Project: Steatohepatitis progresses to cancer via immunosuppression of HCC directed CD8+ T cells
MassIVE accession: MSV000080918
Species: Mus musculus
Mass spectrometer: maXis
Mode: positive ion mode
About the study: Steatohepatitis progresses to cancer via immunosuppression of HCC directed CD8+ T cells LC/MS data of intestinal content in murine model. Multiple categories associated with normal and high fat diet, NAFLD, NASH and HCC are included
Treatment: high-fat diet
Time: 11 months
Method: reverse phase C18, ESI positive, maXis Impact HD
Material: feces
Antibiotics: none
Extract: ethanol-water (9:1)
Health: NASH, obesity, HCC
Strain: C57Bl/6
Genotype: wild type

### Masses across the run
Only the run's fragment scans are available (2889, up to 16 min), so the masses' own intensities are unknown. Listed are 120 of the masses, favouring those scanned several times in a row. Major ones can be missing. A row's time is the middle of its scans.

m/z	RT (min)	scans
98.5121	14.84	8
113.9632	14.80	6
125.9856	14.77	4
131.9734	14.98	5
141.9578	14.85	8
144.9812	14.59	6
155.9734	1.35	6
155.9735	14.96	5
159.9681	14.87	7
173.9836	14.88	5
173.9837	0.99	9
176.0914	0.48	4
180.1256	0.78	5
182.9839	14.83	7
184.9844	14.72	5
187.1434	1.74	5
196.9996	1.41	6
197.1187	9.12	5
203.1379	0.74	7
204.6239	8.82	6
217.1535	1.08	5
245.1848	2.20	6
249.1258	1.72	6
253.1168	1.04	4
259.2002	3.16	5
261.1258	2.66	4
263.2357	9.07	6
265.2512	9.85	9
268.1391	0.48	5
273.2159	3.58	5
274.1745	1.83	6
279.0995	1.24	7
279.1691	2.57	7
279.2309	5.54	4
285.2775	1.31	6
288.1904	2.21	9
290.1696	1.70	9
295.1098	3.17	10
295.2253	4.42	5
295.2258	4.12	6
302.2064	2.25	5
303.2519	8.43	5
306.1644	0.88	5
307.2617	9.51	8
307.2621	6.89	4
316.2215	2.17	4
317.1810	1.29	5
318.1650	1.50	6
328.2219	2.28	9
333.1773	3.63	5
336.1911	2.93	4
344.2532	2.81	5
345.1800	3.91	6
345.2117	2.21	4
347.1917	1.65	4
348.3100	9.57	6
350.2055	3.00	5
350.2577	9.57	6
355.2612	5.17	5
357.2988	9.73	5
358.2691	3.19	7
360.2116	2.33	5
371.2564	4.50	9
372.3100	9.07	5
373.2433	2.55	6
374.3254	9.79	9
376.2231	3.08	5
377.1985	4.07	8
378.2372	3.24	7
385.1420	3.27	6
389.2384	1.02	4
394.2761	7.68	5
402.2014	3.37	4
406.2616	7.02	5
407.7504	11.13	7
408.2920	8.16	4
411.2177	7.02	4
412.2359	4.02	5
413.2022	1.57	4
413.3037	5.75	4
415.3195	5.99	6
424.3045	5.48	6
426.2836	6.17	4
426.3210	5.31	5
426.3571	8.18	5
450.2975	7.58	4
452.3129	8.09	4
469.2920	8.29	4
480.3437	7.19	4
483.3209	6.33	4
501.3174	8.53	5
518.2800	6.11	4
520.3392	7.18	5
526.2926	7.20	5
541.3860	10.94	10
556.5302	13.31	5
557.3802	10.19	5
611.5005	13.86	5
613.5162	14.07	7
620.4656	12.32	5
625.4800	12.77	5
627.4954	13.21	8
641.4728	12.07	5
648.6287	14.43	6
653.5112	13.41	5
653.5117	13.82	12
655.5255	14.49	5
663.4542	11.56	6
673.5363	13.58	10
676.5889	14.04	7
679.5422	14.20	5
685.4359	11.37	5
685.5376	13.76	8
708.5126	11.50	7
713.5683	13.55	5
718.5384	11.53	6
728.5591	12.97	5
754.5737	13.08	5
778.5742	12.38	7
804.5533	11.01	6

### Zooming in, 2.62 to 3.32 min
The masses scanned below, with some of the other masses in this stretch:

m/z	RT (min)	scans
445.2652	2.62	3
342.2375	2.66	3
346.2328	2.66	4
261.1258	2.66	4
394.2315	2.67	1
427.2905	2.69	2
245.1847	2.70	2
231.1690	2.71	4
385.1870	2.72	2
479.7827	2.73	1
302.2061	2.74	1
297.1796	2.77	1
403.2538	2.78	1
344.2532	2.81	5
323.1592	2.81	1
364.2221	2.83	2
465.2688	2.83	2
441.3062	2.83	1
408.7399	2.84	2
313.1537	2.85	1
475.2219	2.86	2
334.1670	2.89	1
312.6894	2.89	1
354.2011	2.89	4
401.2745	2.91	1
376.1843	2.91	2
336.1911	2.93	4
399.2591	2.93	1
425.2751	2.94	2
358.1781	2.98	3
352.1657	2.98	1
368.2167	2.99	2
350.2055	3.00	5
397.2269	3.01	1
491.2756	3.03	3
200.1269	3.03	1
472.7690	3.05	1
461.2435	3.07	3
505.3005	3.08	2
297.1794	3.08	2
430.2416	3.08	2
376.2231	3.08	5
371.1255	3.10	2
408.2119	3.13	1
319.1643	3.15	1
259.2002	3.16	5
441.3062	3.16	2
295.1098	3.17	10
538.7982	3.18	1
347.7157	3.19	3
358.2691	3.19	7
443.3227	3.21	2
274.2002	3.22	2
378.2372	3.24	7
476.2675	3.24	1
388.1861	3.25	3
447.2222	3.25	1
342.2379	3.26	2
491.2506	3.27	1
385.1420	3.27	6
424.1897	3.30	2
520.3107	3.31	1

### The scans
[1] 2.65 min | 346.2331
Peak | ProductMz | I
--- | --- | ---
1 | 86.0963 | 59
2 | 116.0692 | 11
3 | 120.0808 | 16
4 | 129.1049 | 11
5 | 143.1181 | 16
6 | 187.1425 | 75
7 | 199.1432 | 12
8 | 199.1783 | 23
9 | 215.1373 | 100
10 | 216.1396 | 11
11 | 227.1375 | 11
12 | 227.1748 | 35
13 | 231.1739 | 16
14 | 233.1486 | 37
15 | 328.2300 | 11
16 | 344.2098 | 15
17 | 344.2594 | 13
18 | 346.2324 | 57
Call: [M+H]+ of C16H31N3O5; a weak lead is Ile-Thr-Leu, CCC(C)C(N)C(=O)NC(C(=O)NC(CC(C)C)C(=O)O)C(C)O or something close to it.
Assigned peaks: 346.2324: precursor | 233.1486: C10H21N2O4+ loss of C6H11NO | 231.1739: C14H21N3+• | 227.1748: C12H23N2O2+ loss of C4H9NO3 | 227.1375: C11H19N2O3+ loss of C5H13NO2 | 215.1373: C10H19N2O3+ loss of C6H13NO2 | 199.1432: C10H19N2O2+ loss of C6H13NO3 | 187.1425: C9H19N2O2+ loss of C7H13NO3 | 143.1181: C7H15N2O+ | 120.0808: C8H10N+ | 116.0692: C5H10NO2+ | 86.0963: C5H12N+

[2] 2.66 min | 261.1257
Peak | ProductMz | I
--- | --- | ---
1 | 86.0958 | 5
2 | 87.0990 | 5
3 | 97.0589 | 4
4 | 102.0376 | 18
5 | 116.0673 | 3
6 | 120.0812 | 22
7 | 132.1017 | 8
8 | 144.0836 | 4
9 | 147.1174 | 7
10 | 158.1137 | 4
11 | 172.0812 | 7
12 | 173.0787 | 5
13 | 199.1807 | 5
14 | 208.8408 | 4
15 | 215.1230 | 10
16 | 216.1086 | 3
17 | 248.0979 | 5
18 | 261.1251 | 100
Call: Tentative composition C11H21N2O3S+.

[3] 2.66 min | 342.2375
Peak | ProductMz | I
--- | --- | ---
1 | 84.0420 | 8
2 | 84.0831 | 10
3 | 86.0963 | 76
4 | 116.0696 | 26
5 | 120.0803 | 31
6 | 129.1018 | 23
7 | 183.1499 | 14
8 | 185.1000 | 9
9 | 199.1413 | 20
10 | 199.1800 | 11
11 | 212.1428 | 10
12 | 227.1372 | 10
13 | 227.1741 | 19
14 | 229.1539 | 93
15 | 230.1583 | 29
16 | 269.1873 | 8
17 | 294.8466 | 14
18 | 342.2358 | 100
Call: Likely diprotin A, CCC(C)C(N)C(=O)N1CCCC1C(=O)NC(C(=O)O)C(C)CC or a close isomer (C17H31N3O4, [M+H]+).
Assigned peaks: 342.2358: precursor | 229.1539: C11H21N2O3+ loss of C6H11NO | 227.1741: C12H23N2O2+ loss of C5H9NO2 | 227.1372: C11H19N2O3+ loss of C6H13NO | 212.1428: C15H18N+ | 199.1800: C11H23N2O+ loss of C6H9NO3 | 183.1499: C10H19N2O+ loss of C7H13NO3 | 129.1018: C6H13N2O+ | 120.0803: C8H10N+ | 116.0696: C5H10NO2+ | 86.0963: C5H12N+
Structure candidates for C17H31N3O4 [M+H]+, most likely first: 0.30 diprotin A, CCC(C)C(N)C(=O)N1CCCC1C(=O)NC(C(=O)O)C(C)CC | 0.06 Leu-Pro-Ile, CCC(C)C(NC(=O)C1CCCN1C(=O)C(N)CC(C)C)C(=O)O | 0.04 Ile-Pro-Leu, CCC(C)C(N)C(=O)N1CCCC1C(=O)NC(CC(C)C)C(=O)O | 0.03 Leu-Pro-Leu, CC(C)CC(N)C(=O)N1CCCC1C(=O)NC(CC(C)C)C(=O)O | 0.57 not listed

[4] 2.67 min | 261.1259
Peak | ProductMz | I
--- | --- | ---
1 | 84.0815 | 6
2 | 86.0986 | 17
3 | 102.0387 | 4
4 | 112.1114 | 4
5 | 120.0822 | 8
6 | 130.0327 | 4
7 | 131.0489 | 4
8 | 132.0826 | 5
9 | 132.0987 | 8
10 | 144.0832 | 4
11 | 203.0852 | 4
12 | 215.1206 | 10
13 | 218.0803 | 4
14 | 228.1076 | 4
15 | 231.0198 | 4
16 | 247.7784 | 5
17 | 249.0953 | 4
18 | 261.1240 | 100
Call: Tentative composition C11H21N2O3S+. A better scan would help confirm this.

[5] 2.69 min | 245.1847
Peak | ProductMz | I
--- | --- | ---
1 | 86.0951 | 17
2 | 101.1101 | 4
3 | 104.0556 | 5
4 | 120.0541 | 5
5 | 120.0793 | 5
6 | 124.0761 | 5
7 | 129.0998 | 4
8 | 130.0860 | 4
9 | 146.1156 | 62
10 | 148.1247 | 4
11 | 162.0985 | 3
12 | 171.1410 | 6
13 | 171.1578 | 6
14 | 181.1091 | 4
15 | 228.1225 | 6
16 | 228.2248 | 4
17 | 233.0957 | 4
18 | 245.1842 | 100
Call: The ion is C12H25N2O3+. A better scan would help confirm this.

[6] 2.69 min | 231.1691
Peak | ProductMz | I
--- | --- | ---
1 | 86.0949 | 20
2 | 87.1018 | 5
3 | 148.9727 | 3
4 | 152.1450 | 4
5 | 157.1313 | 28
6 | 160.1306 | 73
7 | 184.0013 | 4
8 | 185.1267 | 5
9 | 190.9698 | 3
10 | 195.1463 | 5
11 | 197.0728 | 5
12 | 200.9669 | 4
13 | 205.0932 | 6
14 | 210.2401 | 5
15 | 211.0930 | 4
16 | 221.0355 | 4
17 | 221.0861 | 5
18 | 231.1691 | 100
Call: The ion is C11H23N2O3+. A better scan would help confirm this. Some main peaks are unassigned, so the spectrum may be mixed.

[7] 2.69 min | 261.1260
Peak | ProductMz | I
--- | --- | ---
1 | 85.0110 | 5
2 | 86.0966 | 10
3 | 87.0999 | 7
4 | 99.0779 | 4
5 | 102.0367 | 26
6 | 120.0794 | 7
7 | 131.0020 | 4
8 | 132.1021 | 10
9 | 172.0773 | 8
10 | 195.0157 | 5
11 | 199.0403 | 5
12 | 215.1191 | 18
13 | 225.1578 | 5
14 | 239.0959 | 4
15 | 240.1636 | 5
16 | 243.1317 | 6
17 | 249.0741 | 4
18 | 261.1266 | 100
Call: Ion C11H21N2O3S+, likely [M+H]+ of C11H20N2O3S; structure open.

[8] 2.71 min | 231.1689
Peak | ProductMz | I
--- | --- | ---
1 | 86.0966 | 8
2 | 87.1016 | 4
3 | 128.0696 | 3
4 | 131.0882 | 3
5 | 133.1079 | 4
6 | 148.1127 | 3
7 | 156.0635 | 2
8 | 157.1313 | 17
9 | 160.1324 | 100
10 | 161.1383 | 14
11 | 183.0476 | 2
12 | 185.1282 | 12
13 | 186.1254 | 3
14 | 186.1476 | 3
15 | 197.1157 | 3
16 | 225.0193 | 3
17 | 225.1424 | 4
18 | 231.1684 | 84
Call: Ion C11H23N2O3+, likely [M+H]+ of C11H22N2O3; structure open. A better scan would help confirm this.
Assigned peaks: 231.1684: precursor | 185.1282: C9H17N2O2+ loss of C2H6O | 160.1324: C8H18NO2+ loss of C3H5NO | 86.0966: C5H12N+ loss of C6H11NO3

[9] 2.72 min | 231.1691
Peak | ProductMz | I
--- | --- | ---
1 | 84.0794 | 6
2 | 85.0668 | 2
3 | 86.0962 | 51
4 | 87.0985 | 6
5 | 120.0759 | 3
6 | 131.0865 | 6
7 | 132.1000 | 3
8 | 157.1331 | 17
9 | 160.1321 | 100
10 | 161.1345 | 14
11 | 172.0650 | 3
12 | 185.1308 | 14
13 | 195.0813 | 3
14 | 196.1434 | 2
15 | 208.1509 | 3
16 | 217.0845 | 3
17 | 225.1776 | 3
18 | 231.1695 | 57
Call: Ion C11H23N2O3+, likely [M+H]+ of C11H22N2O3; structure open. A better scan would help confirm this.
Assigned peaks: 231.1695: precursor | 160.1321: C8H18NO2+ loss of C3H5NO | 157.1331: C8H17N2O+ loss of C3H6O2 | 86.0962: C5H12N+ loss of C6H11NO3 | 84.0794: C5H10N+ loss of C6H13NO3

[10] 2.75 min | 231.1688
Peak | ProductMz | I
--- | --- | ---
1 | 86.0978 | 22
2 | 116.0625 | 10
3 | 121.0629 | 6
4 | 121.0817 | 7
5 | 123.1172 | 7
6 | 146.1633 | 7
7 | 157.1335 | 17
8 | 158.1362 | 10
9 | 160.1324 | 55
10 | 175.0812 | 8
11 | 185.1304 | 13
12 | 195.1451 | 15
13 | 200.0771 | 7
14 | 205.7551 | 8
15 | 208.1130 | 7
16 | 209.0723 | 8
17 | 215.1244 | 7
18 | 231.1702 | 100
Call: Ion C11H23N2O3+, likely [M+H]+ of C11H22N2O3; structure open.

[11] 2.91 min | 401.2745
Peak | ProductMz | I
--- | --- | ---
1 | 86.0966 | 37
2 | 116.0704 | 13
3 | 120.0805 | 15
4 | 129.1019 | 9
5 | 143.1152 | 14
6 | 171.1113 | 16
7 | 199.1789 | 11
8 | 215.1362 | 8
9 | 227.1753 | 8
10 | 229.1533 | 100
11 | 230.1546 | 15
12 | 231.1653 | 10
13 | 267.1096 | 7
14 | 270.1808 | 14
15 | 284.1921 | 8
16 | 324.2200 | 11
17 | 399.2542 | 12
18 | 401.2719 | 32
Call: Ion C19H37N4O5+, likely [M+H]+ of C19H36N4O5; structure open.
Assigned peaks: 401.2719: precursor | 270.1808: C13H24N3O3+ loss of C6H13NO2 | 229.1533: C11H21N2O3+ loss of C8H16N2O2 | 227.1753: C12H23N2O2+ loss of C7H14N2O3 | 199.1789: C11H23N2O+ | 171.1113: C8H15N2O2+ | 129.1019: C6H13N2O+ | 120.0805: C8H10N+ | 116.0704: C5H10NO2+ | 86.0966: C5H12N+

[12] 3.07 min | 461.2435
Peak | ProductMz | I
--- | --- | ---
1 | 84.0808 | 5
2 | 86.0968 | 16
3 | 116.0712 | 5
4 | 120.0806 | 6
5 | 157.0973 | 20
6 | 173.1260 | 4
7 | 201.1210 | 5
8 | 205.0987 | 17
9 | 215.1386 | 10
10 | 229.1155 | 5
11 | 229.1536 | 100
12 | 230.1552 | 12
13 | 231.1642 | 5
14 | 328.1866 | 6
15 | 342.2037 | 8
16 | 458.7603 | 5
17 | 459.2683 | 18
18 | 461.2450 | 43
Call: Ion C20H37N4O6S+, likely [M+H]+ of C20H36N4O6S; structure open.
Assigned peaks: 461.2450: precursor | 328.1866: C15H26N3O5+ loss of C5H11NOS | 231.1642: C10H23N4S+ | 229.1536: C11H21N2O3+ | 215.1386: C10H19N2O3+ | 205.0987: C8H17N2O2S+ | 157.0973: C7H13N2O2+ | 120.0806: C8H10N+ | 116.0712: C5H10NO2+ | 86.0968: C5H12N+ | 84.0808: C5H10N+
Structure candidates for C20H36N4O6S [M+H]+, most likely first: 0.08 CCC(C)C(NC(=O)C1CCCN1C(=O)C(CCSC)NC(=O)C(N)C(C)O)C(=O)O (in silico) | 0.03 CSCCC(NC(=O)C(N)C(C)O)C(=O)N1CCCC1C(=O)NC(CC(C)C)C(=O)O (in silico) | 0.89 not listed

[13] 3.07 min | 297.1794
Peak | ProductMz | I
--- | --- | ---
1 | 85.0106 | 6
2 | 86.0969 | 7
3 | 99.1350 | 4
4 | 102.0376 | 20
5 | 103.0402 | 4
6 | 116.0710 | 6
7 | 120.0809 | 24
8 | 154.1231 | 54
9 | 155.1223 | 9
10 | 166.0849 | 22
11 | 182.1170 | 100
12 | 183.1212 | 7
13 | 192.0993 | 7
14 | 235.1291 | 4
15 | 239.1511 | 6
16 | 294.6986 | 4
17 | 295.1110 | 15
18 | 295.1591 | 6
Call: Ion C15H25N2O4+, likely [M+H]+ of C15H24N2O4; structure open.
Assigned peaks: 182.1170: C10H16NO2+ loss of C5H9NO2 | 166.0849: C9H12NO2+ loss of C6H13NO2 | 154.1231: C9H16NO+ loss of C6H9NO3 | 120.0809: C8H10N+ loss of C7H15NO4 | 116.0710: C5H10NO2+ loss of C10H15NO2 | 86.0969: C5H12N+

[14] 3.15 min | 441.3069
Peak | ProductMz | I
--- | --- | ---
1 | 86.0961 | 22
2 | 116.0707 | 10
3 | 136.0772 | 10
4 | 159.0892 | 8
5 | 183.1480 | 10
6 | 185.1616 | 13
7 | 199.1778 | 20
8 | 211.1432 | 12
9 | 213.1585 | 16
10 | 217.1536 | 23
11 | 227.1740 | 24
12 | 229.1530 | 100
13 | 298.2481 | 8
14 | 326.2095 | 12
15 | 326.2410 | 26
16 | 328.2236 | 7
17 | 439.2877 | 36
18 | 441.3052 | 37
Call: Ion C22H41N4O5+, likely [M+H]+ of C22H40N4O5; structure open.
Assigned peaks: 441.3052: precursor | 326.2410: C17H32N3O3+ loss of C5H9NO2 | 326.2095: C21H28NO2+ | 298.2481: C16H32N3O2+ loss of C6H9NO3 | 229.1530: C11H21N2O3+ | 227.1740: C12H23N2O2+ | 217.1536: C10H21N2O3+ | 213.1585: C11H21N2O2+ | 211.1432: C11H19N2O2+ | 183.1480: C10H19N2O+ | 116.0707: C5H10NO2+ | 86.0961: C5H12N+

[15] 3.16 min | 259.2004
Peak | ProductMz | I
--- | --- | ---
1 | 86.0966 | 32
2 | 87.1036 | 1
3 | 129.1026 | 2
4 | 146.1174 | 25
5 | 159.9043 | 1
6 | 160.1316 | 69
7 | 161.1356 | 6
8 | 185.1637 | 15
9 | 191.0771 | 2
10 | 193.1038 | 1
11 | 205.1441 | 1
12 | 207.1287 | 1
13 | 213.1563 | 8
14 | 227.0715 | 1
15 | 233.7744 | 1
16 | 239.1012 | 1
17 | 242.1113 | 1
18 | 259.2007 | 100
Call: Ion C13H27N2O3+, likely [M+H]+ of C13H26N2O3; structure open.
Assigned peaks: 259.2007: precursor | 185.1637: C10H21N2O+ loss of C3H6O2 | 160.1316: C8H18NO2+ loss of C5H9NO | 146.1174: C7H16NO2+ loss of C6H11NO | 86.0966: C5H12N+ loss of C8H15NO3

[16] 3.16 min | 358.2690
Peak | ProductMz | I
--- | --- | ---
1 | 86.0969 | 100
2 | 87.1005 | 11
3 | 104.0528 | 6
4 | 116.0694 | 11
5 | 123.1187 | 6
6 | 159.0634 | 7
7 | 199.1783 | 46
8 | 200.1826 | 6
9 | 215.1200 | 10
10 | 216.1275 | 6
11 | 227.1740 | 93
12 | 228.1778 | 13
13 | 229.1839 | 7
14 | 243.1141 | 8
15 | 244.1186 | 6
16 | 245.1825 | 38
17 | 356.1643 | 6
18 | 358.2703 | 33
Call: Ion C18H36N3O4+, likely [M+H]+ of C18H35N3O4; structure open. A better scan would help confirm this.
Assigned peaks: 358.2703: precursor | 227.1740: C12H23N2O2+ loss of C6H13NO2 | 116.0694: C5H10NO2+ | 86.0969: C5H12N+
Structure candidates for C18H35N3O4 [M+H]+, most likely first: 0.06 Leu-leu-leu, CC(C)CC(N)C(=O)NC(CC(C)C)C(=O)NC(CC(C)C)C(=O)O | 0.04 Ile-Ile-Ile, CCC(C)C(N)C(=O)NC(C(=O)NC(C(=O)O)C(C)CC)C(C)CC | 0.90 not listed

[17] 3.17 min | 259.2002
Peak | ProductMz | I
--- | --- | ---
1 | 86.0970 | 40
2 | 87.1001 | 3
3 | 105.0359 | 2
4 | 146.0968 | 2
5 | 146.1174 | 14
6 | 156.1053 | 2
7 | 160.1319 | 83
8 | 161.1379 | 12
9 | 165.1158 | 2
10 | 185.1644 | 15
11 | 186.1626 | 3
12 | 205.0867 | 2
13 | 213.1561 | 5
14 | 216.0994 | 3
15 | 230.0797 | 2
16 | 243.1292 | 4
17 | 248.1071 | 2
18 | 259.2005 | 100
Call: Ion C13H27N2O3+, likely [M+H]+ of C13H26N2O3; structure open. A better scan would help confirm this.
Assigned peaks: 259.2005: precursor | 185.1644: C10H21N2O+ loss of C3H6O2 | 160.1319: C8H18NO2+ loss of C5H9NO | 146.1174: C7H16NO2+ loss of C6H11NO | 86.0970: C5H12N+ loss of C8H15NO3

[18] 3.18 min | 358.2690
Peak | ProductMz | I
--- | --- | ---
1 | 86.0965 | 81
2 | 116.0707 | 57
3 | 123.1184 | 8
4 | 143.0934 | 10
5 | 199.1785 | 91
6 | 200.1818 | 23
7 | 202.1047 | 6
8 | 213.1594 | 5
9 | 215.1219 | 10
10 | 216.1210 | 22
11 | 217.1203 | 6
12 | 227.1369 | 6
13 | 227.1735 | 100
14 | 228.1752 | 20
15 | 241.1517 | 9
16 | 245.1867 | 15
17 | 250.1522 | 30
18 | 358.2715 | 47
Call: Ion C18H36N3O4+, likely [M+H]+ of C18H35N3O4; structure open.
Assigned peaks: 358.2715: precursor | 245.1867: C12H25N2O3+ loss of C6H11NO | 227.1735: C12H23N2O2+ loss of C6H13NO2 | 227.1369: C11H19N2O3+ loss of C7H17NO | 216.1210: C10H18NO4+ loss of C8H18N2 | 213.1594: C11H21N2O2+ loss of C7H15NO2 | 199.1785: C11H23N2O+ loss of C7H13NO3 | 116.0707: C5H10NO2+ | 86.0965: C5H12N+
Structure candidates for C18H35N3O4 [M+H]+, most likely first: 0.14 Leu-leu-leu, CC(C)CC(N)C(=O)NC(CC(C)C)C(=O)NC(CC(C)C)C(=O)O | 0.04 Ile-Ile-Ile, CCC(C)C(N)C(=O)NC(C(=O)NC(C(=O)O)C(C)CC)C(C)CC | 0.03 Ile-Leu-Leu, CCC(C)C(N)C(=O)NC(CC(C)C)C(=O)NC(CC(C)C)C(=O)O | 0.03 Leu-Ile-Leu, CCC(C)C(NC(=O)C(N)CC(C)C)C(=O)NC(CC(C)C)C(=O)O | 0.76 not listed

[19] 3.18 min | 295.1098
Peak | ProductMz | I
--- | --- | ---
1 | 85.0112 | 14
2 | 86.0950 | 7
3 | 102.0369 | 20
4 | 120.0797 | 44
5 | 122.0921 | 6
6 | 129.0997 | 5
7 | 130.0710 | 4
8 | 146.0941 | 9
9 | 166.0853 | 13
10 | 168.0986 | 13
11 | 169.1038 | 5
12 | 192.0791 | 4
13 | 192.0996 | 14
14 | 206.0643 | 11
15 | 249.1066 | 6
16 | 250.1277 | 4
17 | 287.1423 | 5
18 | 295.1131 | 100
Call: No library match. Tentative formulas, best first: C14H19N2O3S+, score 0.65. Top candidate: [M+H]+ of C14H18N2O3S. If C14H19N2O3S+: assigned ions: 249.1066 C13H17N2OS+, 206.0643 C11H12NOS+, 192.0791 C14H10N+, 166.0853 C9H12NO2+, 120.0797 C8H10N+, 102.0369 C4H8NS+, 86.0950 C5H12N+, 85.0112 C4H5S+.

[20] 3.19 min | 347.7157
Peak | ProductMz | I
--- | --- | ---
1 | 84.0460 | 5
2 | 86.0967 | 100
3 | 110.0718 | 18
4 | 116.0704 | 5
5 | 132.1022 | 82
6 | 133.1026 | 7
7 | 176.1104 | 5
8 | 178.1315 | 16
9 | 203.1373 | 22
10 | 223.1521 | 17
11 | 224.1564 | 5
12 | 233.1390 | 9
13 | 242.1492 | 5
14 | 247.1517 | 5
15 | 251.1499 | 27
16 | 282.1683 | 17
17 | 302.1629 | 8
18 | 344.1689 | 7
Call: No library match. Formula: undetermined. Small ions: 132.1022 C6H14NO2+, 86.0967 C5H12N+.

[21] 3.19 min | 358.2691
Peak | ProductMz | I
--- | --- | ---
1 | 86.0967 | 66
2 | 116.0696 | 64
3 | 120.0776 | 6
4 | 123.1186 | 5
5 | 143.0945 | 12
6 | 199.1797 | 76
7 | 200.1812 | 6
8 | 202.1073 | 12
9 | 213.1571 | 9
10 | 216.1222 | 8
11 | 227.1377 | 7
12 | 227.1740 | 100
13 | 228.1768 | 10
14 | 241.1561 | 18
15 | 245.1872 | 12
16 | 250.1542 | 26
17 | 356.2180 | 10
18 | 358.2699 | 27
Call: Ion C18H36N3O4+, likely [M+H]+ of C18H35N3O4; structure open.
Assigned peaks: 358.2699: precursor | 250.1542: C15H22O3+• | 245.1872: C12H25N2O3+ loss of C6H11NO | 227.1740: C12H23N2O2+ loss of C6H13NO2 | 227.1377: C11H19N2O3+ loss of C7H17NO | 216.1222: C10H18NO4+ loss of C8H18N2 | 202.1073: C9H16NO4+ loss of C9H20N2 | 199.1797: C11H23N2O+ loss of C7H13NO3 | 116.0696: C5H10NO2+ | 86.0967: C5H12N+

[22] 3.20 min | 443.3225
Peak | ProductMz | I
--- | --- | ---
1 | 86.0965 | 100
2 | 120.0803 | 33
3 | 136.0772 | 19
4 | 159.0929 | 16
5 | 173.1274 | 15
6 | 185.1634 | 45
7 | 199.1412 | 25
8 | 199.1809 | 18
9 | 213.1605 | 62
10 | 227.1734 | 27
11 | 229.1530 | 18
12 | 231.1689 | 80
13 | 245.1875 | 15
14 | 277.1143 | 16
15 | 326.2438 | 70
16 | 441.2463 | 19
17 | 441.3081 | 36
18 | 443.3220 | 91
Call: Ion C22H43N4O5+, likely [M+H]+ of C22H42N4O5; structure open.
Assigned peaks: 443.3220: precursor | 326.2438: C17H32N3O3+ loss of C5H11NO2 | 231.1689: C11H23N2O3+ | 229.1530: C11H21N2O3+ | 227.1734: C12H23N2O2+ | 213.1605: C11H21N2O2+ | 199.1809: C11H23N2O+ | 185.1634: C10H21N2O+ | 173.1274: C8H17N2O2+ | 120.0803: C8H10N+ | 86.0965: C5H12N+

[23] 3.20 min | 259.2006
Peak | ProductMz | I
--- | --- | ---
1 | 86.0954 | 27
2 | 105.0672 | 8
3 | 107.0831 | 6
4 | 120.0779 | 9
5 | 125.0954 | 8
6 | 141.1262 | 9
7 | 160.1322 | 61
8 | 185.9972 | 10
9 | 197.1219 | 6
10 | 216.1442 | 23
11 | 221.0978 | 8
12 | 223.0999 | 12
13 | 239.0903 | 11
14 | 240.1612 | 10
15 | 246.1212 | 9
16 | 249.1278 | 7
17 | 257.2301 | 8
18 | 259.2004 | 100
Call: Tentative composition C13H27N2O3+. A better scan would help confirm this.

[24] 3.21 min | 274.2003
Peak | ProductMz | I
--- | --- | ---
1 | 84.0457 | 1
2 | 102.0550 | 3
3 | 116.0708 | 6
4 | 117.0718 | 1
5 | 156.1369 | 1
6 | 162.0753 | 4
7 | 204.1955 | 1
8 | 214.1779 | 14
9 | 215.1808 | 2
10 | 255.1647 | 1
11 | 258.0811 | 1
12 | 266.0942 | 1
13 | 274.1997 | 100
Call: Tentative composition C14H28NO4+. A better scan would help confirm this.

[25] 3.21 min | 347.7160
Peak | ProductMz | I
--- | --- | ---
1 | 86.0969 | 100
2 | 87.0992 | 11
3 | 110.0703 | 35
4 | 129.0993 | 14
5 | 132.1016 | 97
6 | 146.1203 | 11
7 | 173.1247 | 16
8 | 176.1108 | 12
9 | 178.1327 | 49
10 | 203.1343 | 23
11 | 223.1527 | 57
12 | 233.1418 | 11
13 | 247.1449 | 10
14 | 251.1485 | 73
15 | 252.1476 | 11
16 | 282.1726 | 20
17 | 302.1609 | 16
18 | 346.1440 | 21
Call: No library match. Formula: undetermined. Small ions: 86.0969 C5H12N+.

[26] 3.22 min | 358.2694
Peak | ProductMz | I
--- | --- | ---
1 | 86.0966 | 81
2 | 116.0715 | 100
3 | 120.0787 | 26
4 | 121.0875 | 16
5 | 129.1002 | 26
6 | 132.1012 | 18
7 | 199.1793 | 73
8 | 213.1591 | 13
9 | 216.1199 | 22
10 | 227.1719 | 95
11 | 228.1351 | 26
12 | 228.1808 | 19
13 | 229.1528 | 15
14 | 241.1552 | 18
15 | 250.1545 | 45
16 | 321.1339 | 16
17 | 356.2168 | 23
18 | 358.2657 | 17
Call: Ion C18H36N3O4+, likely [M+H]+ of C18H35N3O4; structure open.
Assigned peaks: 358.2657: precursor | 250.1545: C15H22O3+• | 241.1552: C12H21N2O3+ loss of C6H15NO | 229.1528: C11H21N2O3+ loss of C7H15NO | 213.1591: C11H21N2O2+ loss of C7H15NO2 | 199.1793: C11H23N2O+ loss of C7H13NO3 | 132.1012: C6H14NO2+ | 121.0875: C8H11N+• | 116.0715: C5H10NO2+ | 86.0966: C5H12N+

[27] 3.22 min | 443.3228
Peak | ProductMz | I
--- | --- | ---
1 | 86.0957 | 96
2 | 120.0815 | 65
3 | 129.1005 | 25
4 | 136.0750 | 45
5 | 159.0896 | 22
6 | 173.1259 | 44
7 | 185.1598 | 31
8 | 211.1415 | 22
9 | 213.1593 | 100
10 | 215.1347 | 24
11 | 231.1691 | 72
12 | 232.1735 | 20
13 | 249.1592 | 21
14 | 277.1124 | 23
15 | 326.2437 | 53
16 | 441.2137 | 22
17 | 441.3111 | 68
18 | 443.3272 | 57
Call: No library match. Formula: undetermined. Small ions: 120.0815 C8H10N+, 86.0957 C5H12N+.

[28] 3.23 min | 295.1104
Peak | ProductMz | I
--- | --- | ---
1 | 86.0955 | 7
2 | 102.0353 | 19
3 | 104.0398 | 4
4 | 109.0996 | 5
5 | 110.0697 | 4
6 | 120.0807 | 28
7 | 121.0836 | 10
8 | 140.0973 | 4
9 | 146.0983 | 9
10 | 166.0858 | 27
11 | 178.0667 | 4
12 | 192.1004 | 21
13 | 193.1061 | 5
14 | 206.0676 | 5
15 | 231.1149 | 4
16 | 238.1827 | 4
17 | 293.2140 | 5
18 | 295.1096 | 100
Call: Tentative composition C14H19N2O3S+.

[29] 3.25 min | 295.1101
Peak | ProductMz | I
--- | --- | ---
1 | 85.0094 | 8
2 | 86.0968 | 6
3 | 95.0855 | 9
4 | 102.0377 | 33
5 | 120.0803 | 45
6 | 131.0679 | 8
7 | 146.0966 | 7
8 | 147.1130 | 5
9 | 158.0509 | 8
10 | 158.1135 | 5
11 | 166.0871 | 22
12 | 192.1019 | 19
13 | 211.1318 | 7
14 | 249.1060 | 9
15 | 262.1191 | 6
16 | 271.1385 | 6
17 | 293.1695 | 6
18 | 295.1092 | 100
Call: Tentative composition C14H19N2O3S+.
Assigned peaks: 295.1092: precursor | 249.1060: C13H17N2OS+ loss of CH2O2 | 192.1019: C11H14NO2+ loss of C3H5NOS | 166.0871: C9H12NO2+ loss of C5H7NOS | 147.1130: C6H15N2O2+ loss of C8H4OS | 146.0966: C10H12N+ loss of C4H7NO3S | 120.0803: C8H10N+ loss of C6H9NO3S | 102.0377: C4H8NS+ loss of C10H11NO3 | 95.0855: C7H11+ | 86.0968: C5H12N+ | 85.0094: C4H5S+

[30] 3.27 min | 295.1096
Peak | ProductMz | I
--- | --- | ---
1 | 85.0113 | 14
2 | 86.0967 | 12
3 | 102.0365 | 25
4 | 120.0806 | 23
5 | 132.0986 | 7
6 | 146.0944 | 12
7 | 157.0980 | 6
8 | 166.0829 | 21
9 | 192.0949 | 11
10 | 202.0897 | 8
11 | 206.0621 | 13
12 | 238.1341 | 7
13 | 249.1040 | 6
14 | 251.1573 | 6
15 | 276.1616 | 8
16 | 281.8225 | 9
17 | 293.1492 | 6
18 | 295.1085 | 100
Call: Ion C14H19N2O3S+, likely [M+H]+ of C14H18N2O3S; structure open. Class: Carboxylic acids and derivatives. A better scan would help confirm this.
Assigned peaks: 295.1085: precursor | 249.1040: C13H17N2OS+ loss of CH2O2 | 206.0621: C11H12NOS+ loss of C3H7NO2 | 202.0897: C9H16NO2S+ loss of C5H3NO | 192.0949: C12H16S+• | 157.0980: C7H13N2O2+ loss of C7H6OS | 120.0806: C8H10N+ loss of C6H9NO3S | 102.0365: C4H8NS+ loss of C10H11NO3 | 86.0967: C5H12N+ | 85.0113: C4H5S+
Structure candidates for C14H18N2O3S [M+H]+, most likely first: 0.16 CC1NC(C(=O)NC(Cc2ccccc2)C(=O)O)CS1 | 0.84 not listed

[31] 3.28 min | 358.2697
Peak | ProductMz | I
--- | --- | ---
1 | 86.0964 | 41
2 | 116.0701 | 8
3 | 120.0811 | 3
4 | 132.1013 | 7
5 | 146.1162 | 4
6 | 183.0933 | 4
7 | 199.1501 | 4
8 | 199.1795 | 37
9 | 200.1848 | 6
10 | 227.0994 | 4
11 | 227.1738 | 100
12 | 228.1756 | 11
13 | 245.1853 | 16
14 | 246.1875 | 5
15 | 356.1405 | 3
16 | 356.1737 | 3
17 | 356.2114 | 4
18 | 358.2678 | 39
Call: Ion C18H36N3O4+, likely [M+H]+ of C18H35N3O4; structure open.
Assigned peaks: 358.2678: precursor | 245.1853: C12H25N2O3+ loss of C6H11NO | 227.1738: C12H23N2O2+ loss of C6H13NO2 | 199.1795: C11H23N2O+ loss of C7H13NO3 | 146.1162: C7H16NO2+ | 132.1013: C6H14NO2+ | 116.0701: C5H10NO2+ | 86.0964: C5H12N+
Structure candidates for C18H35N3O4 [M+H]+, most likely first: 0.14 Leu-leu-leu, CC(C)CC(N)C(=O)NC(CC(C)C)C(=O)NC(CC(C)C)C(=O)O | 0.04 Ile-Ile-Ile, CCC(C)C(N)C(=O)NC(C(=O)NC(C(=O)O)C(C)CC)C(C)CC | 0.03 Ile-Leu-Leu, CCC(C)C(N)C(=O)NC(CC(C)C)C(=O)NC(CC(C)C)C(=O)O | 0.03 Leu-Ile-Leu, CCC(C)C(NC(=O)C(N)CC(C)C)C(=O)NC(CC(C)C)C(=O)O | 0.76 not listed

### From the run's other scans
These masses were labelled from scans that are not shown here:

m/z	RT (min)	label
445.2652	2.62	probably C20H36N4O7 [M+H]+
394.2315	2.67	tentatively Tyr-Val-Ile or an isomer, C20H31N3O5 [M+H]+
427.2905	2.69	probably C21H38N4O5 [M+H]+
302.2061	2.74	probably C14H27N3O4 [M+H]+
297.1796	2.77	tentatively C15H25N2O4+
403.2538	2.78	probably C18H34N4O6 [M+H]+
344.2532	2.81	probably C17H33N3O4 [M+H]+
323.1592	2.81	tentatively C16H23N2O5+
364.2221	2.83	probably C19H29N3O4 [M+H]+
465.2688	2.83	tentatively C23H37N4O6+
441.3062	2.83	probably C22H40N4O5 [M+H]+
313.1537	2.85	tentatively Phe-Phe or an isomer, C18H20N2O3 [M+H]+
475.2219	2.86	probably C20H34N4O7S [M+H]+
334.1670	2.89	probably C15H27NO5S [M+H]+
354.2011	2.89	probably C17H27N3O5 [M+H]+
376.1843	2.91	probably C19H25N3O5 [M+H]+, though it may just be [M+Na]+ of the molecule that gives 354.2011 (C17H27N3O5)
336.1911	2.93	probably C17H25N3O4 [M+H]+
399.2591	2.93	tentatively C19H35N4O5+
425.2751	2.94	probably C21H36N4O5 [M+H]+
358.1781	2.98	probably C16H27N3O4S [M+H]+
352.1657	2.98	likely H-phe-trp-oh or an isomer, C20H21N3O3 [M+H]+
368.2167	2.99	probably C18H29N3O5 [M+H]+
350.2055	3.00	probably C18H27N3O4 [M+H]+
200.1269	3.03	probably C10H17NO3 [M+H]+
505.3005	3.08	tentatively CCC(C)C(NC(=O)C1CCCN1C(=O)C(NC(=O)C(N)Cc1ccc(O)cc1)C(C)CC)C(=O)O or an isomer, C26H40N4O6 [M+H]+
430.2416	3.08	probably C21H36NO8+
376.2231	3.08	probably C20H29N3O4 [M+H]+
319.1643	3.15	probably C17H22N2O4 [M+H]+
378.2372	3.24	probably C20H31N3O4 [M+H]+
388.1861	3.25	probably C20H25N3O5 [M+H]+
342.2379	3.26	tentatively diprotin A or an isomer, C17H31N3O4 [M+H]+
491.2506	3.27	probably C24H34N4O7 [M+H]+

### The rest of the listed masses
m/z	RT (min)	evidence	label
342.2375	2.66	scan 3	likely diprotin A or an isomer, C17H31N3O4 [M+H]+
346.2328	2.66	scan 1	tentatively Ile-Thr-Leu or an isomer, C16H31N3O5 [M+H]+
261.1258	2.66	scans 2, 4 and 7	probably C11H20N2O3S [M+H]+
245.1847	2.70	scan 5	probably C12H25N2O3+
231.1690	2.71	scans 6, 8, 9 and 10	probably C11H22N2O3 [M+H]+
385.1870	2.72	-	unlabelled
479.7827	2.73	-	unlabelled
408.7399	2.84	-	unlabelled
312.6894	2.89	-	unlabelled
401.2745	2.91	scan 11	probably C19H36N4O5 [M+H]+
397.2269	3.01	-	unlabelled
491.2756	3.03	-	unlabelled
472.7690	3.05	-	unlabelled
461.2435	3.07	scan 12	probably C20H36N4O6S [M+H]+
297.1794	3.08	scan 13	probably C15H24N2O4 [M+H]+
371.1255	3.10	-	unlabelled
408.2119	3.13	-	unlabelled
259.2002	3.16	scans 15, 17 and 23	probably C13H26N2O3 [M+H]+
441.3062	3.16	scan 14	probably C22H40N4O5 [M+H]+
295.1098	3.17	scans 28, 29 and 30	probably C14H18N2O3S [M+H]+
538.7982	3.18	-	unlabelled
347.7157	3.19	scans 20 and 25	unlabelled
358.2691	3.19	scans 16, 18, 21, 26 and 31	probably C18H35N3O4 [M+H]+
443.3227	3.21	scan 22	probably C22H42N4O5 [M+H]+
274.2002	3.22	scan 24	tentatively C14H28NO4+
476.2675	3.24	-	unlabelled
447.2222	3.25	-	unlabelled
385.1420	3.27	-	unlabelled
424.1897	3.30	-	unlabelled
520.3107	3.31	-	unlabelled